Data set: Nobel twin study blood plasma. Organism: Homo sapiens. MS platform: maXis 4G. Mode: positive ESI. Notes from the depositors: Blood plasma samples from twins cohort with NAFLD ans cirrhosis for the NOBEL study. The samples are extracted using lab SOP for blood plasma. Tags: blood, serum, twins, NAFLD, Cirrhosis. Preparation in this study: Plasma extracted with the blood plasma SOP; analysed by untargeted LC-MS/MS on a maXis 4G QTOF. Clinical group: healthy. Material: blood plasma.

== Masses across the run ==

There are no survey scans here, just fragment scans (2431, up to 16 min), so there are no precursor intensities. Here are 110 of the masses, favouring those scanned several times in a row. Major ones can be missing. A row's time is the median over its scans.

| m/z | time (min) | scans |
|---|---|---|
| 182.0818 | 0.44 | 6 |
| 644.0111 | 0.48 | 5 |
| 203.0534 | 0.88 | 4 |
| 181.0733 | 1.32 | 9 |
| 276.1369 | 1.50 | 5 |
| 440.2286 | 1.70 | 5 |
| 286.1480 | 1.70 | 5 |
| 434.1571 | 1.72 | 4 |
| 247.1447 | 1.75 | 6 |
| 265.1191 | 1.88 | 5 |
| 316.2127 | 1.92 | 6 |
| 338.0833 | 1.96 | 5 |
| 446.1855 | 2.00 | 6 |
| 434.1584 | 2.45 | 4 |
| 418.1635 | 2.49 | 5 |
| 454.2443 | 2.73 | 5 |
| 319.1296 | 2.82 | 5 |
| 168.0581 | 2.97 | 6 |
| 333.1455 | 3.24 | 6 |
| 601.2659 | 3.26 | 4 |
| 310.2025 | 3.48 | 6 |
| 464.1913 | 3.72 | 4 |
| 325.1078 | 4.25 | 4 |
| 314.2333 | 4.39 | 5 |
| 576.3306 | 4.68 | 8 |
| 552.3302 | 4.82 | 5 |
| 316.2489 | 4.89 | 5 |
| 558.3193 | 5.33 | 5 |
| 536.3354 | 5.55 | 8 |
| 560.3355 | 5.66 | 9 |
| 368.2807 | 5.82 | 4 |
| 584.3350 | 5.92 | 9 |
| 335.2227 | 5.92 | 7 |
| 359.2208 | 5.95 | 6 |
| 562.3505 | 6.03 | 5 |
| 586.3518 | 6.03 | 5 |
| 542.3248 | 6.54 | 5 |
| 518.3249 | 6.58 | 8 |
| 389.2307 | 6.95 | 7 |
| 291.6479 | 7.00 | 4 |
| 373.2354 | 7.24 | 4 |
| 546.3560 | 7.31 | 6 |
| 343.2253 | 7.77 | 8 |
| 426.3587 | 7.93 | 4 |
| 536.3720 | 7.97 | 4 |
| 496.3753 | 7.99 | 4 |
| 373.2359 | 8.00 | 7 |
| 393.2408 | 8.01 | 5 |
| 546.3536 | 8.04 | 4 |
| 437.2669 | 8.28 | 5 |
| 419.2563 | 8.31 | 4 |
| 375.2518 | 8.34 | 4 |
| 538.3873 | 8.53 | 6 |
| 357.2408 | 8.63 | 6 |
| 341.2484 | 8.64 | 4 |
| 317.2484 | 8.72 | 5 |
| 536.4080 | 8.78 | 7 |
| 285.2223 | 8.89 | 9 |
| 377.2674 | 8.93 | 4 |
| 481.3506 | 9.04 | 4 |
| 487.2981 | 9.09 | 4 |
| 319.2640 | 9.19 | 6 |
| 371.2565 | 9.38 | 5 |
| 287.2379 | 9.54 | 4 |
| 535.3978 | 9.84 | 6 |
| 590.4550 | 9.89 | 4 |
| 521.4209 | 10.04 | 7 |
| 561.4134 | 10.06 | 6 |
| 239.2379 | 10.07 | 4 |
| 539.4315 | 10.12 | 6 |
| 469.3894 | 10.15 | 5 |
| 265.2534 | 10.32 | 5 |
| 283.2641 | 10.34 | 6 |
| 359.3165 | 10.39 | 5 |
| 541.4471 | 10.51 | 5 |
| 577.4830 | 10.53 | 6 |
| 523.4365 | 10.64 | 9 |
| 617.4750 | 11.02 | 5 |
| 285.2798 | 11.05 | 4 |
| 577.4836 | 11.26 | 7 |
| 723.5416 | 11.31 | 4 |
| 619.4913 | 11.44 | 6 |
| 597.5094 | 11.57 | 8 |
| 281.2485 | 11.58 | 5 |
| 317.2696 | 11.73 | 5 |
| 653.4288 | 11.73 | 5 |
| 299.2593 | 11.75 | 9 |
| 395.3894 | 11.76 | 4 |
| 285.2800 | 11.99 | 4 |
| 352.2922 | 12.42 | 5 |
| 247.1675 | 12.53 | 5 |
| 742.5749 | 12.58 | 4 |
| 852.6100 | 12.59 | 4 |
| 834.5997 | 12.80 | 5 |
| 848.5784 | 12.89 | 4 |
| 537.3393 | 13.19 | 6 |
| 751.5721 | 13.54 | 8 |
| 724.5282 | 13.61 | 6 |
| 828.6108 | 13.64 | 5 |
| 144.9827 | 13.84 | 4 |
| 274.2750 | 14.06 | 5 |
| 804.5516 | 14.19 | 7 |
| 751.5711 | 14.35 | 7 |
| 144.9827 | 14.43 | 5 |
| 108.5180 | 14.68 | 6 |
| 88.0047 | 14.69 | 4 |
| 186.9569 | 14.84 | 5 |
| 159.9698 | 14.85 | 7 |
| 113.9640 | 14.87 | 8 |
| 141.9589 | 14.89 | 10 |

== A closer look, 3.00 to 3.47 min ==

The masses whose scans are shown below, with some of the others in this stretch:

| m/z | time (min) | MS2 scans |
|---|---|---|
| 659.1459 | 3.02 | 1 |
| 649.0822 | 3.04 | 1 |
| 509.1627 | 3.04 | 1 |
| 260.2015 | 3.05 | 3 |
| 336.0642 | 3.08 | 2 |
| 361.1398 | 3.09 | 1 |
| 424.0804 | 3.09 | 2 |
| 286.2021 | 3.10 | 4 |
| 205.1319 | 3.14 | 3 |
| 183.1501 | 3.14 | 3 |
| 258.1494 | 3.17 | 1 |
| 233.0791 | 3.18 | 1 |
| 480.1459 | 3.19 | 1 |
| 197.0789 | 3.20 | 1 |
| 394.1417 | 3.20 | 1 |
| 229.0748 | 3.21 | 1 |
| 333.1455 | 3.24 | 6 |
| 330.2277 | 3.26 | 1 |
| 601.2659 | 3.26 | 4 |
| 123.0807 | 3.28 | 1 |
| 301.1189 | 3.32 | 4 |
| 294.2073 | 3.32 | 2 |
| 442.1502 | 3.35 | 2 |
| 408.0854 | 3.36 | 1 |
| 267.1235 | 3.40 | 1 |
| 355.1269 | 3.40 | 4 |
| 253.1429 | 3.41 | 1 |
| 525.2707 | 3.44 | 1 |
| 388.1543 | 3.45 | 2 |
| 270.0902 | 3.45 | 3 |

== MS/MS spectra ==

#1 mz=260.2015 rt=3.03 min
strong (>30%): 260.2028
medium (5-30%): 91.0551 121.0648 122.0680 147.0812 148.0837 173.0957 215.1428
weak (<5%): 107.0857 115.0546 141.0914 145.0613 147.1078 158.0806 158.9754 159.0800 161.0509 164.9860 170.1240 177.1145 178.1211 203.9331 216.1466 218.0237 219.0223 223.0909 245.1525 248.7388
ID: Ion formula C17H26NO+; adduct and structure open.
Chance of each structure: Venlafaxine, COc1ccc(C(CN(C)C)C2(O)CCCCC2)cc1 as [M+H-H2O]+: 0.26; COc1ccc(C(CN(C)C)C2=CCCCC2)cc1 as [M+H]+: 0.05; something else: 0.69
Peak formulas, by exact mass: 260.2028 C17H26NO+ (precursor); 215.1428 C15H19O+; 173.0957 C12H13O+; 159.0800 C11H11O+; 147.0812 C10H11O+; 121.0648 C8H9O+; 115.0546 C9H7+; 107.0857 C8H11+; 91.0551 C7H7+

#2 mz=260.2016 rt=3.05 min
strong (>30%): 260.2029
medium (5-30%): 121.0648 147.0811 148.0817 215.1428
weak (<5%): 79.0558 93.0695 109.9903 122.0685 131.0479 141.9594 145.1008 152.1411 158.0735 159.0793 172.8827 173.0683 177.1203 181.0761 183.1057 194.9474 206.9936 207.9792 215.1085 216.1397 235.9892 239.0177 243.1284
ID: Ion formula C17H26NO+; adduct and structure open.
Peak formulas, by exact mass: 260.2029 C17H26NO+ (precursor); 216.1397 C14H18NO+; 215.1428 C15H19O+; 147.0811 C10H11O+; 145.1008 C11H13+; 121.0648 C8H9O+; 93.0695 C7H9+

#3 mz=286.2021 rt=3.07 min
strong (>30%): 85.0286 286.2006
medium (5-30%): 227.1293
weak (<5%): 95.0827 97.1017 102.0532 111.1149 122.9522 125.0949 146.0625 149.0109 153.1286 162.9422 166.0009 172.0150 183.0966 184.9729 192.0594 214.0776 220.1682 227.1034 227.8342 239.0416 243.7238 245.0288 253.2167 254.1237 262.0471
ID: Ion formula C15H28NO4+; adduct and structure open. Class: Fatty Acyls.
Peak formulas, by exact mass: 286.2006 C15H28NO4+ (precursor); 227.1293 C12H19O4+; 97.1017 C7H13+; 85.0286 C4H5O2+

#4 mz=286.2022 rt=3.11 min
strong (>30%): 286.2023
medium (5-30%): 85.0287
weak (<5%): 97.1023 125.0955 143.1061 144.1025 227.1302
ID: Ion formula C15H28NO4+; adduct and structure open. Class: Fatty Acyls.
Peak formulas, by exact mass: 286.2023 C15H28NO4+ (precursor); 144.1025 C7H14NO2+; 125.0955 C8H13O+; 97.1023 C7H13+; 85.0287 C4H5O2+

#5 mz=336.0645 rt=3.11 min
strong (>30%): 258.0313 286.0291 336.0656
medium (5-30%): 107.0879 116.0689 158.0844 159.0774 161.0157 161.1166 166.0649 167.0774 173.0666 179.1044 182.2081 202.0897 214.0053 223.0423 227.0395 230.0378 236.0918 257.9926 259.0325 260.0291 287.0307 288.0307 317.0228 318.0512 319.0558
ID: Ion formula C16H15ClNO5+; adduct and structure open. This scan alone may not settle the call.

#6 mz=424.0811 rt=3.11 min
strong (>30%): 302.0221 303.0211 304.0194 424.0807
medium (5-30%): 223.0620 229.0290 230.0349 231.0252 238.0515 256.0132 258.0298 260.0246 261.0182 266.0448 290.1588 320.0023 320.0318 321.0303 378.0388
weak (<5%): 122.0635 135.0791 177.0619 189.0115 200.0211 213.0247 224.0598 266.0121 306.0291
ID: [M+H]+ of C19H18ClNO8; a weak lead is CCOC(=O)c1c(COCC(=O)O)nc(CO)c(C(=O)O)c1-c1ccccc1Cl or something close to it. Class: Benzene and substituted derivatives.
Chance of each structure for C19H18ClNO8 [M+H]+: CCOC(=O)c1c(COCC(=O)O)nc(CO)c(C(=O)O)c1-c1ccccc1Cl: 0.18; CCOC(=O)c1c(COCC(=O)O)nc(C)c(C(=O)O)c1-c1c(O)cccc1Cl (in silico): 0.04; something else: 0.78
Peak formulas, by exact mass: 424.0807 C19H19ClNO8+ (precursor); 378.0388 C17H13ClNO7+; 320.0318 C15H11ClNO5+; 302.0221 C15H9ClNO4+; 266.0448 C9H13ClNO6+; 238.0515 C14H8NO3+; 230.0349 C10H11ClO4+•; 223.0620 C11H11O5+; 189.0115 C11H6ClO+

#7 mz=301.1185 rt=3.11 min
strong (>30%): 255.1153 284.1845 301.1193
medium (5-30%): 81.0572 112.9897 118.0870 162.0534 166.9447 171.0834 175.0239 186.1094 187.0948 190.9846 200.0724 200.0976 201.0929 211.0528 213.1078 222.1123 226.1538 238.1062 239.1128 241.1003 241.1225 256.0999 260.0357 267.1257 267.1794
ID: Ion formula probably C16H17N2O4+. Much of the strong signal is not assigned to this ion.

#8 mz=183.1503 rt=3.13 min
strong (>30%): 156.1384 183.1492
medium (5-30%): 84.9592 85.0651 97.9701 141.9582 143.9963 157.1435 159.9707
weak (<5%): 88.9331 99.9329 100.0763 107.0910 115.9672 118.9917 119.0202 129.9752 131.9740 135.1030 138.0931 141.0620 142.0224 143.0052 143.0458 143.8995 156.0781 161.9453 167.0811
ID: Ion C10H19N2O+, likely [M+H]+ of C10H18N2O; structure open. This scan alone may not settle the call.
Peak formulas, by exact mass: 183.1492 C10H19N2O+ (precursor); 156.1384 C9H18NO+; 85.0651 C5H9O+

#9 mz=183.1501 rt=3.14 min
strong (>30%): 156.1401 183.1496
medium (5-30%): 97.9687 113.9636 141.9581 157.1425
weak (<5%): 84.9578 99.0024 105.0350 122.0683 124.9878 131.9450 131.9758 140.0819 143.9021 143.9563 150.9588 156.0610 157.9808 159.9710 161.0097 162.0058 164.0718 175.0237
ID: Ion formula C10H19N2O+; adduct and structure open. This scan alone may not settle the call. Much of the strong signal is not assigned to this ion.

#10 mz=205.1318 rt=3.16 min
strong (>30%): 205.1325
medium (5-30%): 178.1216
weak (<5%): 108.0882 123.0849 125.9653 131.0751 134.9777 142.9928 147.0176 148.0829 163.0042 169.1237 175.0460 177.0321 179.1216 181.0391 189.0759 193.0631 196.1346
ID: Elutes with scan 8, and the two masses fit one molecule, C10H18N2O, as [M+H]+ there and [M+Na]+ here. The ion is then C10H18N2NaO+.
Peak formulas, by exact mass: 205.1325 C10H18N2NaO+ (precursor); 178.1216 C9H17NNaO+

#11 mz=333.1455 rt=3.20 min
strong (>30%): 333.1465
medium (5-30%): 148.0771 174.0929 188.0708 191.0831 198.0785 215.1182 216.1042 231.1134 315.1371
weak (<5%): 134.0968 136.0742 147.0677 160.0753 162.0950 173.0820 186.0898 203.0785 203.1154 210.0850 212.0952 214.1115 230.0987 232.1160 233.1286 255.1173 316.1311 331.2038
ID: Ion C17H21N2O5+, likely [M+H]+ of C17H20N2O5; structure open.
Peak formulas, by exact mass: 333.1465 C17H21N2O5+ (precursor); 233.1286 C13H17N2O2+; 231.1134 C13H15N2O2+; 215.1182 C13H15N2O+; 214.1115 C13H14N2O+•; 212.0952 C13H12N2O+•; 198.0785 C12H10N2O+•; 191.0831 C10H11N2O2+; 188.0708 C11H10NO2+; 173.0820 C8H13O4+; 160.0753 C10H10NO+; 147.0677 C9H9NO+•; 134.0968 C9H12N+

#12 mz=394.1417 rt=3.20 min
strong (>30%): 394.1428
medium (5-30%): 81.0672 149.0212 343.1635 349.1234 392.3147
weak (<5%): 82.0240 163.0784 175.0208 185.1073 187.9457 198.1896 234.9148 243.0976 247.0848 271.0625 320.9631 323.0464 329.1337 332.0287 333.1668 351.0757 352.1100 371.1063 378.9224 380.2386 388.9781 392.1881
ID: Ion formula probably C19H22ClN5NaO+. Another ion of the same compound would help confirm this.

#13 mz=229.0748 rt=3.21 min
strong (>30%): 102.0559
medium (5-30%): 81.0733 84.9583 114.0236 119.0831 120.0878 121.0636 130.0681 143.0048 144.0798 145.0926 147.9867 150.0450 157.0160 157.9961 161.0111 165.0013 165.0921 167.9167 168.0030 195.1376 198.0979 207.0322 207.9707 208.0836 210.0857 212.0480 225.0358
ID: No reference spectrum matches. Ranked ion formulas (unconfirmed): C10H14ClN2O2+ 0.22. Losses from the precursor: NH3 to 212.0480, C5H8 to 161.0111. Low-mass fragments fit 165.0921 C10H13O2+, 102.0559 C4H8NO2+.

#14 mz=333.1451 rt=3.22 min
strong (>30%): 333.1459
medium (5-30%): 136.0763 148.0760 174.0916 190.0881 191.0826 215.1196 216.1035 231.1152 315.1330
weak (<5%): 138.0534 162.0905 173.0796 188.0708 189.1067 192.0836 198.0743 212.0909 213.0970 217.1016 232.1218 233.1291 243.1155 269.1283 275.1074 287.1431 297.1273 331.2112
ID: Ion C17H21N2O5+, likely [M+H]+ of C17H20N2O5; structure open.
Peak formulas, by exact mass: 333.1459 C17H21N2O5+ (precursor); 315.1330 C17H19N2O4+; 269.1283 C16H17N2O2+; 233.1291 C13H17N2O2+; 232.1218 C13H16N2O2+•; 216.1035 C13H14NO2+; 215.1196 C13H15N2O+; 191.0826 C10H11N2O2+; 188.0708 C11H10NO2+; 174.0916 C11H12NO+; 148.0760 C9H10NO+; 136.0763 C8H10NO+

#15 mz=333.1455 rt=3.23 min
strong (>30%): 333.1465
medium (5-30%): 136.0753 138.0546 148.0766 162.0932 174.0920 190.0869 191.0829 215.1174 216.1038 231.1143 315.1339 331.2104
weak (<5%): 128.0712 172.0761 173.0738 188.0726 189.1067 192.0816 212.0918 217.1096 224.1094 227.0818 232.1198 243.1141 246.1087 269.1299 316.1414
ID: Ion C17H21N2O5+, likely [M+H]+ of C17H20N2O5; structure open.
Peak formulas, by exact mass: 333.1465 C17H21N2O5+ (precursor); 316.1414 C17H20N2O4+•; 315.1339 C17H19N2O4+; 269.1299 C16H17N2O2+; 243.1141 C14H15N2O2+; 231.1143 C13H15N2O2+; 227.0818 C13H11N2O2+; 216.1038 C13H14NO2+; 215.1174 C13H15N2O+; 212.0918 C10H14NO4+; 192.0816 C14H10N+; 191.0829 C10H11N2O2+; 190.0869 C11H12NO2+; 174.0920 C11H12NO+; 172.0761 C11H10NO+; 148.0766 C9H10NO+; 138.0546 C7H8NO2+; 136.0753 C8H10NO+; 128.0712 C6H10NO2+

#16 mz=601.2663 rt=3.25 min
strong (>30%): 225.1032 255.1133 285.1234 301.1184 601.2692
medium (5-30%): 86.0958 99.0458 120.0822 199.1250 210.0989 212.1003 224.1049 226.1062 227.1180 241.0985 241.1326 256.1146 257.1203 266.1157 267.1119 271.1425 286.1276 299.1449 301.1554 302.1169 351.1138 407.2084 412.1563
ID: Ion C33H37N4O7+, likely [M+H]+ of C33H36N4O7; structure open. Class: Tetrapyrroles and derivatives.
Peak formulas, by exact mass: 601.2692 C33H37N4O7+ (precursor); 412.1563 C26H22NO4+; 351.1138 C23H15N2O2+; 301.1554 C17H21N2O3+; 301.1184 C16H17N2O4+; 299.1449 C22H19O+; 285.1234 C16H17N2O3+; 255.1133 C15H15N2O2+; 241.1326 C12H19NO4+•; 241.0985 C14H13N2O2+; 227.1180 C14H15N2O+; 225.1032 C14H13N2O+; 210.0989 C7H16NO6+; 86.0958 C5H12N+

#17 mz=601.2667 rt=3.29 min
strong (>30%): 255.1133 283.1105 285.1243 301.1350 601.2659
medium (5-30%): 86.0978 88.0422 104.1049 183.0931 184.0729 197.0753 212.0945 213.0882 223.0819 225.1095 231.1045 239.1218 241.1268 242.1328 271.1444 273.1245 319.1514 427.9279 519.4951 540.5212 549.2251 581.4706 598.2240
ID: Ion formula probably C33H37N4O7+. This scan alone may not settle the call.
Peak formulas, by exact mass: 601.2659 C33H37N4O7+ (precursor); 549.2251 C33H31N3O5+•; 319.1514 C13H23N2O7+; 301.1350 C20H17N2O+; 285.1243 C16H17N2O3+; 283.1105 C19H13N3+•; 273.1245 C15H17N2O3+; 271.1444 C16H19N2O2+; 255.1133 C15H15N2O2+; 231.1045 C17H13N+•; 225.1095 C7H17N2O6+; 213.0882 C9H13N2O4+; 212.0945 C13H12N2O+•; 183.0931 C12H11N2+

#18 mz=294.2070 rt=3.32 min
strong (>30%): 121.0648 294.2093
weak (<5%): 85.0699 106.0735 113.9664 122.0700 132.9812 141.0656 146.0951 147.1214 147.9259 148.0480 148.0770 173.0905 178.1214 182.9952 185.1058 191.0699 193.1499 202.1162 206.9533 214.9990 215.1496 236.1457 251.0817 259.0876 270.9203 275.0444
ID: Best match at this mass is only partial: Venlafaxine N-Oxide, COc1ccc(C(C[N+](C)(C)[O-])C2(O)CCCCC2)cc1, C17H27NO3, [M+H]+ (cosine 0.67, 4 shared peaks). Ranked ion formulas (unconfirmed): C17H28NO3+ 0.12.

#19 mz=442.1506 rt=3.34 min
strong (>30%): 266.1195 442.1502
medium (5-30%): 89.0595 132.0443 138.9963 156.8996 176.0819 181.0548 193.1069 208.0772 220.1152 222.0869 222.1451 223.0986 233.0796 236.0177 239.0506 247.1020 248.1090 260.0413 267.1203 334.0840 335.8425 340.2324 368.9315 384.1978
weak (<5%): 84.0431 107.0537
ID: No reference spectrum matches. No confident formula. Losses from the precursor: C6H8O6 to 266.1195. Low-mass fragments fit 89.0595 C4H9O2+.

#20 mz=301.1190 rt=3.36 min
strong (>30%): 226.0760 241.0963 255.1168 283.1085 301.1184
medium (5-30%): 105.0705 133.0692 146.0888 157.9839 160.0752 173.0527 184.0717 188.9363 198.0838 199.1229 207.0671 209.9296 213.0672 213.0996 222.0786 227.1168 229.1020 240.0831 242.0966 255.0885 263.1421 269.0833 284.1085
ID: Ion C16H17N2O4+, likely [M+H]+ of C16H16N2O4; structure open.

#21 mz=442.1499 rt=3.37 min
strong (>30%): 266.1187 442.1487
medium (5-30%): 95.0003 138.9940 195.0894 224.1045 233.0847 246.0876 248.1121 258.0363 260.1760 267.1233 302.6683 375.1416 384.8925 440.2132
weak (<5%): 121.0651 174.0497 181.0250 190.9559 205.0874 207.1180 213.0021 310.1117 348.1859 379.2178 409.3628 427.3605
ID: Ion formula probably C23H24NO8+.
Peak formulas, by exact mass: 442.1487 C23H24NO8+ (precursor); 266.1187 C17H16NO2+; 205.0874 C12H13O3+; 121.0651 C8H9O+

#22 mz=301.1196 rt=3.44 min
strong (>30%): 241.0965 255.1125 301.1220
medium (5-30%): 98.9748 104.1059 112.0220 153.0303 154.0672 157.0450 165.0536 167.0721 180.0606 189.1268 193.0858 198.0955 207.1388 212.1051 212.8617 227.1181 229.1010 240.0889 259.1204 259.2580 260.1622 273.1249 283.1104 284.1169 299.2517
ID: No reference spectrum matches. Ranked ion formulas (unconfirmed): C16H17N2O4+ 0.82. If right, neutral C16H16N2O4, [M+H]+. Under C16H17N2O4+: assigned product ions: 273.1249 C15H17N2O3+, 255.1125 C15H15N2O2+, 241.0965 C14H13N2O2+, 227.1181 C14H15N2O+, 193.0858 C11H13O3+, 189.1268 C13H17O+, 153.0303 C6H5N2O3+. Losses from the precursor: H2O to 283.1104, CO to 273.1249, C2H2O3 to 227.1181.

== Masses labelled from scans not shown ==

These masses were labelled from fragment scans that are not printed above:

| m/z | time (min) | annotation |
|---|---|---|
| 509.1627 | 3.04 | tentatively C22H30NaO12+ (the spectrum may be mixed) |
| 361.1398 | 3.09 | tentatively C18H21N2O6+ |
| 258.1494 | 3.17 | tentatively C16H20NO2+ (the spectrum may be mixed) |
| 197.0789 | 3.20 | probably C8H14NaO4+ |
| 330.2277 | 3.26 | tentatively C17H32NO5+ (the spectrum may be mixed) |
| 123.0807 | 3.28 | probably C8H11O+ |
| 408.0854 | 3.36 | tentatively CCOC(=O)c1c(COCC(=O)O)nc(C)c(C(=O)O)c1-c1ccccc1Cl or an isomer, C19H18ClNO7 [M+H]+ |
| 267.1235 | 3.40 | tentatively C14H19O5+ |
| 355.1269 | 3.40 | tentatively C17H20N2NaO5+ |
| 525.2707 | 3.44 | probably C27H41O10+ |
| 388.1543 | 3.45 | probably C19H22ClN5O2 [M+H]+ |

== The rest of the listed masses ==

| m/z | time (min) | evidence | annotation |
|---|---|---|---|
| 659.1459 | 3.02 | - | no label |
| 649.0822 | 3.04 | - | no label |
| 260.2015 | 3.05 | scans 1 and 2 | C17H26NO+ |
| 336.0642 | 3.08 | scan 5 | probably C16H15ClNO5+ |
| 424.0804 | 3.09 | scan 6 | tentatively CCOC(=O)c1c(COCC(=O)O)nc(CO)c(C(=O)O)c1-c1ccccc1Cl or an isomer, C19H18ClNO8 [M+H]+ |
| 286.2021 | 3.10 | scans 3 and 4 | C15H28NO4+ |
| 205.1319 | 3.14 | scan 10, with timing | probably [M+Na]+ of the molecule that gives 183.1501 (C10H18N2O) |
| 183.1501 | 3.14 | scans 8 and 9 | probably C10H18N2O [M+H]+ |
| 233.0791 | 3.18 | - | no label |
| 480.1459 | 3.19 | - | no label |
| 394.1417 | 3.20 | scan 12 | tentatively C19H22ClN5NaO+ |
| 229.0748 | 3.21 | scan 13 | no label |
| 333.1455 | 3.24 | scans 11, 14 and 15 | probably C17H20N2O5 [M+H]+ |
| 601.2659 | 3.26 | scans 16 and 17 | probably C33H36N4O7 [M+H]+ |
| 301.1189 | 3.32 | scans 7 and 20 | probably C16H16N2O4 [M+H]+ |
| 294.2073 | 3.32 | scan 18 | no label |
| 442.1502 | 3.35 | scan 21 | tentatively C23H24NO8+ |
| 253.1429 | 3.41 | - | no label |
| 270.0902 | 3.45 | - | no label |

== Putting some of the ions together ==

- At 3.14 min, 2 masses probably come from one molecule, C10H18N2O: 183.1501 [M+H]+ and 205.1319 [M+Na]+.